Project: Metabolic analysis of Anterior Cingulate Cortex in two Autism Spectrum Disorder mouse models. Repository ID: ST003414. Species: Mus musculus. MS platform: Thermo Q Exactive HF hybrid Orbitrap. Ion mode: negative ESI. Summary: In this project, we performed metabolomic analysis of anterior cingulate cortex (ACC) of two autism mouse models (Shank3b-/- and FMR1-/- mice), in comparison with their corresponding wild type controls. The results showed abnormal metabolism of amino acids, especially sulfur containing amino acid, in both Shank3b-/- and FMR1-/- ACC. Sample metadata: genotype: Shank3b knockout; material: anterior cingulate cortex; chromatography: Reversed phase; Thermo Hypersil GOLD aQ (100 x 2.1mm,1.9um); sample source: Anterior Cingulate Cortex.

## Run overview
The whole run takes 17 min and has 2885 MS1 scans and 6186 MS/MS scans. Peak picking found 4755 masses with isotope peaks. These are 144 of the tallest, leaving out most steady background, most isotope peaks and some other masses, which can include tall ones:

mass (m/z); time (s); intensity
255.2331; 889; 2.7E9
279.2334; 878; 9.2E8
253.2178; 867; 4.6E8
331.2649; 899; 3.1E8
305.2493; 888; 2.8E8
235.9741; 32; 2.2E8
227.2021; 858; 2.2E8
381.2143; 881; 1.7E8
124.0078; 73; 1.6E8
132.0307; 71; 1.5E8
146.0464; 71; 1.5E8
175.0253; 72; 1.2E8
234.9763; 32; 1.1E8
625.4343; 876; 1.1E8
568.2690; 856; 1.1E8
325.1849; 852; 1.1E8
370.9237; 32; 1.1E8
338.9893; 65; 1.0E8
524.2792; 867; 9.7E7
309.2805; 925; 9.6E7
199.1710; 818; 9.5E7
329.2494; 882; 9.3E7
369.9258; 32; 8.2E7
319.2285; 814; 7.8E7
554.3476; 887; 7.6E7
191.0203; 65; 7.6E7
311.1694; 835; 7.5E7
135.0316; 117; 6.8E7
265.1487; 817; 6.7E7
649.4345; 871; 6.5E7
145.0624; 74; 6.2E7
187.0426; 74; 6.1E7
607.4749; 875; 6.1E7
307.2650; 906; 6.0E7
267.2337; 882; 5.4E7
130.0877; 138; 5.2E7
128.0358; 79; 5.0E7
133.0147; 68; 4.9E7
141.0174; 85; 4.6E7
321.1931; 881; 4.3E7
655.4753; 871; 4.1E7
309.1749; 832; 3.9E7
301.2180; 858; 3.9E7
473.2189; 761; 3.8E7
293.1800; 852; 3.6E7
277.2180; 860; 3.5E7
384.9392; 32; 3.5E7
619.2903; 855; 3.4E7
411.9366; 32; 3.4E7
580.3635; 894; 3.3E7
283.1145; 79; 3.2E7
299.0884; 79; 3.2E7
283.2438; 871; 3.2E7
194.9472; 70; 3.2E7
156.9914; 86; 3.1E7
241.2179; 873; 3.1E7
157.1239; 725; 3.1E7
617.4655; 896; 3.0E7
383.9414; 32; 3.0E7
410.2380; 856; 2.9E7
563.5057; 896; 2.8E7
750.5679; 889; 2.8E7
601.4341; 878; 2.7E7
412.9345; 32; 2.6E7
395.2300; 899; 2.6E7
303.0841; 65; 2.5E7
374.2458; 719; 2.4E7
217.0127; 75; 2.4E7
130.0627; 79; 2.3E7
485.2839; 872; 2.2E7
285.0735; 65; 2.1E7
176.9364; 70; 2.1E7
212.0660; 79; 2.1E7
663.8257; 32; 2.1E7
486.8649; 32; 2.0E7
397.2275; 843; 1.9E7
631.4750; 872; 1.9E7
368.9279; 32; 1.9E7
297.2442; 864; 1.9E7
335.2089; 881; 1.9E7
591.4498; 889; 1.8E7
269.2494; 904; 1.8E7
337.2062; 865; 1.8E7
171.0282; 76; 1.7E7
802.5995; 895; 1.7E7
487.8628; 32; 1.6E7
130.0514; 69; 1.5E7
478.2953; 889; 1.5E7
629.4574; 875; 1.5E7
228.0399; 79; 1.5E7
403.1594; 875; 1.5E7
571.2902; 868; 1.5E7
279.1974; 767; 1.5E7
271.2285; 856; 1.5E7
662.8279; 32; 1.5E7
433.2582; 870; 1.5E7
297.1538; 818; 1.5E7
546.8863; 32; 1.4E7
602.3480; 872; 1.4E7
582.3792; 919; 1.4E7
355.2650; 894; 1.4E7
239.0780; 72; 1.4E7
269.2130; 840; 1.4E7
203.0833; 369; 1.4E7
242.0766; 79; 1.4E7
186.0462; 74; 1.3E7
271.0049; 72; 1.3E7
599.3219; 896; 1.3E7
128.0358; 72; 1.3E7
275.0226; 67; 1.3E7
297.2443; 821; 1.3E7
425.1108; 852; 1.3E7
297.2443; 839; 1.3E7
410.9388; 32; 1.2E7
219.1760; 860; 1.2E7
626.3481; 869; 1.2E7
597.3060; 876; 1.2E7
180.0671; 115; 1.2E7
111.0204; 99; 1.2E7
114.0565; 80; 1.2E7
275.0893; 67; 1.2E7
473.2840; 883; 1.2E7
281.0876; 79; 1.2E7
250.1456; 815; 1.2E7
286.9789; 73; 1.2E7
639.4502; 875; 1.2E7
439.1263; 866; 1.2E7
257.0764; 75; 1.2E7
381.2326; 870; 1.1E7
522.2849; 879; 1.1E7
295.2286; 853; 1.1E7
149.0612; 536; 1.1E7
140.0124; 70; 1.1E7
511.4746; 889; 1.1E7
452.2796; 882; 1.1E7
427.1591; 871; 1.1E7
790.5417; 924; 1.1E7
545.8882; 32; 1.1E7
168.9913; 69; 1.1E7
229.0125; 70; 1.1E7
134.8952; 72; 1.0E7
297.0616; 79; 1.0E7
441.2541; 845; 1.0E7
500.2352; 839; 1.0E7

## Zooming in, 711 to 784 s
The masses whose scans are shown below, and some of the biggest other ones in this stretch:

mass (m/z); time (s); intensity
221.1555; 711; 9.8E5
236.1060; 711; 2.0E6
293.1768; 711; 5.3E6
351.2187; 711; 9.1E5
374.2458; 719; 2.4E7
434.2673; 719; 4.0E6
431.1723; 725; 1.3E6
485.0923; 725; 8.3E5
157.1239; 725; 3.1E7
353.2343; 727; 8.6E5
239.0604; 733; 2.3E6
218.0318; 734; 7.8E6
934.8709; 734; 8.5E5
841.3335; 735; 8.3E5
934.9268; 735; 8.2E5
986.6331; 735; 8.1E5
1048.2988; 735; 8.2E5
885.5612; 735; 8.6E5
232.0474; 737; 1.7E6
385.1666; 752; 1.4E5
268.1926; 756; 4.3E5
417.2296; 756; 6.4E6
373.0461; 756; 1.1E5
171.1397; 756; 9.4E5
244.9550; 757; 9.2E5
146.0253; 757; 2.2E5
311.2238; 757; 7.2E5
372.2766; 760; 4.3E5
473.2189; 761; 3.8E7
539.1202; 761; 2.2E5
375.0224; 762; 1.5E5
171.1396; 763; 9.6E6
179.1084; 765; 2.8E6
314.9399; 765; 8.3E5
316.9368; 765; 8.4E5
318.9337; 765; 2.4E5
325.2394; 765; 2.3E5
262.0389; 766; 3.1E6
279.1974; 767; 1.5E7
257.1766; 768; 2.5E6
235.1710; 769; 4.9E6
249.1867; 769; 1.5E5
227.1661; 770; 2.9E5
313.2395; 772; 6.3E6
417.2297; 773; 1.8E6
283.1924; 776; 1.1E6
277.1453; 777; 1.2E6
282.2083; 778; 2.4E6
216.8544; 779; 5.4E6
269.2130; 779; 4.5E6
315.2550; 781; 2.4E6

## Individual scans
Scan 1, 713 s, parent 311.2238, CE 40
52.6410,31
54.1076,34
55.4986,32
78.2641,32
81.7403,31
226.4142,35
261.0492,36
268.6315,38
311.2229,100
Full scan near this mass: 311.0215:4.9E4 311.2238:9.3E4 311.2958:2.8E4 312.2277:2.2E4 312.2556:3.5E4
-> Best ion formula, uncertain: C18H31O4-. A better scan would help confirm this. Some main peaks are unassigned, so the spectrum may be mixed.

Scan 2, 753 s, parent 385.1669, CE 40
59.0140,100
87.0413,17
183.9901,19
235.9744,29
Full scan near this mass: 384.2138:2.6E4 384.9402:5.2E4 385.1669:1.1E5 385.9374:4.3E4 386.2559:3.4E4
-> The ion is C22H25O6-. (p = 0.92).
Assigned peaks: m/z 59.0140 C2H3O2-

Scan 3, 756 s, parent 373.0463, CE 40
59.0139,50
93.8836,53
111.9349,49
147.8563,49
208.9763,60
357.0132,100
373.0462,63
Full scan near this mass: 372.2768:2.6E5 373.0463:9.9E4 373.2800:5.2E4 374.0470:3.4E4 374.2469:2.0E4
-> Reads as inorganic or metal-containing ion. (p = 0.65)

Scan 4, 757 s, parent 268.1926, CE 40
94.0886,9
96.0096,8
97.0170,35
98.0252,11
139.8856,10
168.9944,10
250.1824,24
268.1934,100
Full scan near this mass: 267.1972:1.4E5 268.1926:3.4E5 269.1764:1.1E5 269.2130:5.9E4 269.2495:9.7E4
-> The ion is C15H26NO3-. (p = 0.94).
Assigned peaks: m/z 268.1934 precursor | m/z 250.1824 C15H24NO2- (loss of H2O) | m/z 98.0252 C4H4NO2- | m/z 97.0170 C4H3NO2-• | m/z 96.0096 C4H2NO2-

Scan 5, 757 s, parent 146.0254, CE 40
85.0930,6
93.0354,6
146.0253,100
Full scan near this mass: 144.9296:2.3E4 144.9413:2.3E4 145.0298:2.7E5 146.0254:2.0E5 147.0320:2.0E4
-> Best ion formula, uncertain: C8H4NO2-. A better scan would help confirm this.

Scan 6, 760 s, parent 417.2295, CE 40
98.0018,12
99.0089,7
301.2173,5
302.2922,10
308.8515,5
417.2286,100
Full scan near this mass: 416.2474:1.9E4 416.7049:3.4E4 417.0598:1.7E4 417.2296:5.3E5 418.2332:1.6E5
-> Best ion formula, uncertain: C24H33O6-. (p = 0.59).
Assigned peaks: m/z 417.2286 precursor | m/z 301.2173 C20H29O2- | m/z 99.0089 C4H3O3- | m/z 98.0018 C4H2O3-•
Structure candidates for C24H34O6 [M-H]-, most likely first: C=C1CCC2C(C)(COC(=O)CCC(=O)O)CCCC2(C)C1CCC1=CC(=O)OC1: 10% | other: 90%

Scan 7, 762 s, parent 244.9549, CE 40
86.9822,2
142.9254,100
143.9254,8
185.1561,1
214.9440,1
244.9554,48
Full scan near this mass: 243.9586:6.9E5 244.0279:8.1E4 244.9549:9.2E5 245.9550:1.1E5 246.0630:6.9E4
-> Formula only (level 4): C5H6BrF3N2O, [M-H]-.
Assigned peaks: m/z 244.9554 precursor | m/z 142.9254 C3BrN2-

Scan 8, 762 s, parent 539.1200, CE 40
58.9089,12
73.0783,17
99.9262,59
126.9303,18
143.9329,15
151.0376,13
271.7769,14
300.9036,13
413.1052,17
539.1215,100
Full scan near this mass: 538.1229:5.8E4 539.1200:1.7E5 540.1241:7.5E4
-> Reads as inorganic or metal-containing ion. (p = 0.65)

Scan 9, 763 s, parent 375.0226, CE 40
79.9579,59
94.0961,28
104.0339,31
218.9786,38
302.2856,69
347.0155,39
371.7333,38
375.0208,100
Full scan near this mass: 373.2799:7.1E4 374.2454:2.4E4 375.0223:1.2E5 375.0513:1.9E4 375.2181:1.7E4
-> Best ion formula, uncertain: C17H12ClN2O4S-.

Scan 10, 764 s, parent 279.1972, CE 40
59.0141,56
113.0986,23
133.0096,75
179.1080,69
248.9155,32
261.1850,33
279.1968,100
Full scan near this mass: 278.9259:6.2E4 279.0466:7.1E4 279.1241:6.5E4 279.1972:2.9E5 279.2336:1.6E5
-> The ion is C17H27O3-. The spectrum may be mixed.

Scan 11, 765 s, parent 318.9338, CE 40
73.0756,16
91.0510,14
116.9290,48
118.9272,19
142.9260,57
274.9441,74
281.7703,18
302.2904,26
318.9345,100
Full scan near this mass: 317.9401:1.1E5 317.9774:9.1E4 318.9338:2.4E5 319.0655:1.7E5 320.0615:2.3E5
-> Reads as inorganic or metal-containing ion. (p = 0.80) The spectrum may be mixed.

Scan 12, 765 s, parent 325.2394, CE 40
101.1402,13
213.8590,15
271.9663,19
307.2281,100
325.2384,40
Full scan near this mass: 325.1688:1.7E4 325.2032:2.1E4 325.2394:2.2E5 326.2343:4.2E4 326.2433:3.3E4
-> The ion is C19H33O4-. (p = 0.93).
Assigned peaks: m/z 325.2384 precursor | m/z 307.2281 C19H31O3- (loss of H2O)

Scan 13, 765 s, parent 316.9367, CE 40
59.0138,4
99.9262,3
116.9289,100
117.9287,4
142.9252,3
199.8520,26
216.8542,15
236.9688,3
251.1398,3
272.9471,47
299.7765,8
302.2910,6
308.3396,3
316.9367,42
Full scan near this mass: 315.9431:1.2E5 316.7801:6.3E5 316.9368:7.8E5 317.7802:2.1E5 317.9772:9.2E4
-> Reads as inorganic or metal-containing ion. (p = 0.80)

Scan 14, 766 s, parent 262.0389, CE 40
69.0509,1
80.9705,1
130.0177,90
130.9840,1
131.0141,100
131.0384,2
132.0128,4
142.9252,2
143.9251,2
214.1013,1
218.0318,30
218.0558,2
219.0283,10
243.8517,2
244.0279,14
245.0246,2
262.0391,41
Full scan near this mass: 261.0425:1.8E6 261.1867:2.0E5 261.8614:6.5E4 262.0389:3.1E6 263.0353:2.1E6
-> Reads as metal adduct ion. (p = 0.60)

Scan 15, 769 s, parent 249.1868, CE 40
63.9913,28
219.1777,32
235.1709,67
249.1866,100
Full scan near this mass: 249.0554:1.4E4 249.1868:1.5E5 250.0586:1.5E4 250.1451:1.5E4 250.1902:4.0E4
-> The ion is C16H25O2-. (p = 0.91).
Assigned peaks: m/z 249.1866 precursor | m/z 235.1709 C15H23O2- (loss of CH2)
Structure candidates for C16H26O2 [M-H]-, most likely first: C=C1C2(CCCC)CC(O)C13CCCCC23CO: 12% | other: 88%

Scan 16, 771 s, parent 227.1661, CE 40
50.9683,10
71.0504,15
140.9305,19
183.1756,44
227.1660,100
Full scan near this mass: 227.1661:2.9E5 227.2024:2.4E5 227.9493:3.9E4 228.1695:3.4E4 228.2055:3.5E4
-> The ion is C13H23O3-. (p = 0.99).
Assigned peaks: m/z 227.1660 precursor | m/z 183.1756 C12H23O- (loss of CO2) | m/z 71.0504 C4H7O-

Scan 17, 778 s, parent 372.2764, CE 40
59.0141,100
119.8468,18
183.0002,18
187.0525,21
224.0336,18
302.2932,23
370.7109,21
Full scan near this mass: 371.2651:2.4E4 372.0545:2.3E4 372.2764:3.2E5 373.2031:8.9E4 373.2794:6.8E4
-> Best ion formula, uncertain: C20H38NO5-. Some main peaks are unassigned, so the spectrum may be mixed.

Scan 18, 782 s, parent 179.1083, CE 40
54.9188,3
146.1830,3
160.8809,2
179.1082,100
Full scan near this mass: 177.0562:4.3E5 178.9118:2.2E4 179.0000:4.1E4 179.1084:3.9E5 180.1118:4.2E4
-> Best ion formula, uncertain: C11H15O2-.

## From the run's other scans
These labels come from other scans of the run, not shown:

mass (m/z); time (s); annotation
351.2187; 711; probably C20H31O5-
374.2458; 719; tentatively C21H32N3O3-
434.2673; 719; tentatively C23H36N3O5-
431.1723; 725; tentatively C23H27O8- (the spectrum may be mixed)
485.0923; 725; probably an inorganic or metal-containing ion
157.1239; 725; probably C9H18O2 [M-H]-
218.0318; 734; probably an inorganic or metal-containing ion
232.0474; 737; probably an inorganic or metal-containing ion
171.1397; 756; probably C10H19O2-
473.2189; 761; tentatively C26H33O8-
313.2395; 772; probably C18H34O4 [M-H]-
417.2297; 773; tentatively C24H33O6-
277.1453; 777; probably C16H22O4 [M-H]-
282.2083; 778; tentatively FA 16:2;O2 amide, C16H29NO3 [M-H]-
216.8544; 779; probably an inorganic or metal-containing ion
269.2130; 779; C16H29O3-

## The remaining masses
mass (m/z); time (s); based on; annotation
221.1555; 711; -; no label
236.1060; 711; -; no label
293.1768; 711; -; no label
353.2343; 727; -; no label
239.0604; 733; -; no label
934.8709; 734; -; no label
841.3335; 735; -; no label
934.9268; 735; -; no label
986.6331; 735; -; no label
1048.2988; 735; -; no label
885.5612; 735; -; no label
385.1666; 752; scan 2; C22H25O6-
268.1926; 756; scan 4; C15H26NO3-
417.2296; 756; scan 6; tentatively C24H33O6-
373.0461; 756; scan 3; probably an inorganic or metal-containing ion
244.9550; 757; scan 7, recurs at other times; probably C5H6BrF3N2O [M-H]- (perhaps background, or a peak's tail)
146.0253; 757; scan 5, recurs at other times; tentatively C8H4NO2- (perhaps background, or a peak's tail)
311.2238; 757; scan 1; tentatively C18H31O4- (the spectrum may be mixed)
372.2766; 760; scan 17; tentatively C20H38NO5- (the spectrum may be mixed)
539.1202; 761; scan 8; probably an inorganic or metal-containing ion
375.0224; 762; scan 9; tentatively C17H12ClN2O4S-
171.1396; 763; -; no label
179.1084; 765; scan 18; tentatively C11H15O2-
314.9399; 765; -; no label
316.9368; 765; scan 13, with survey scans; probably an isotope peak of 314.9399
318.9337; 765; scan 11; probably an inorganic or metal-containing ion
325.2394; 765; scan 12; C19H33O4-
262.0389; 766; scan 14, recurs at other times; probably a metal adduct ion (perhaps background, or a peak's tail)
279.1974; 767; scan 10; probably C17H27O3- (the spectrum may be mixed)
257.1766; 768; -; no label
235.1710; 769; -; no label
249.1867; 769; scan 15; C16H25O2-
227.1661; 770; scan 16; C13H23O3-
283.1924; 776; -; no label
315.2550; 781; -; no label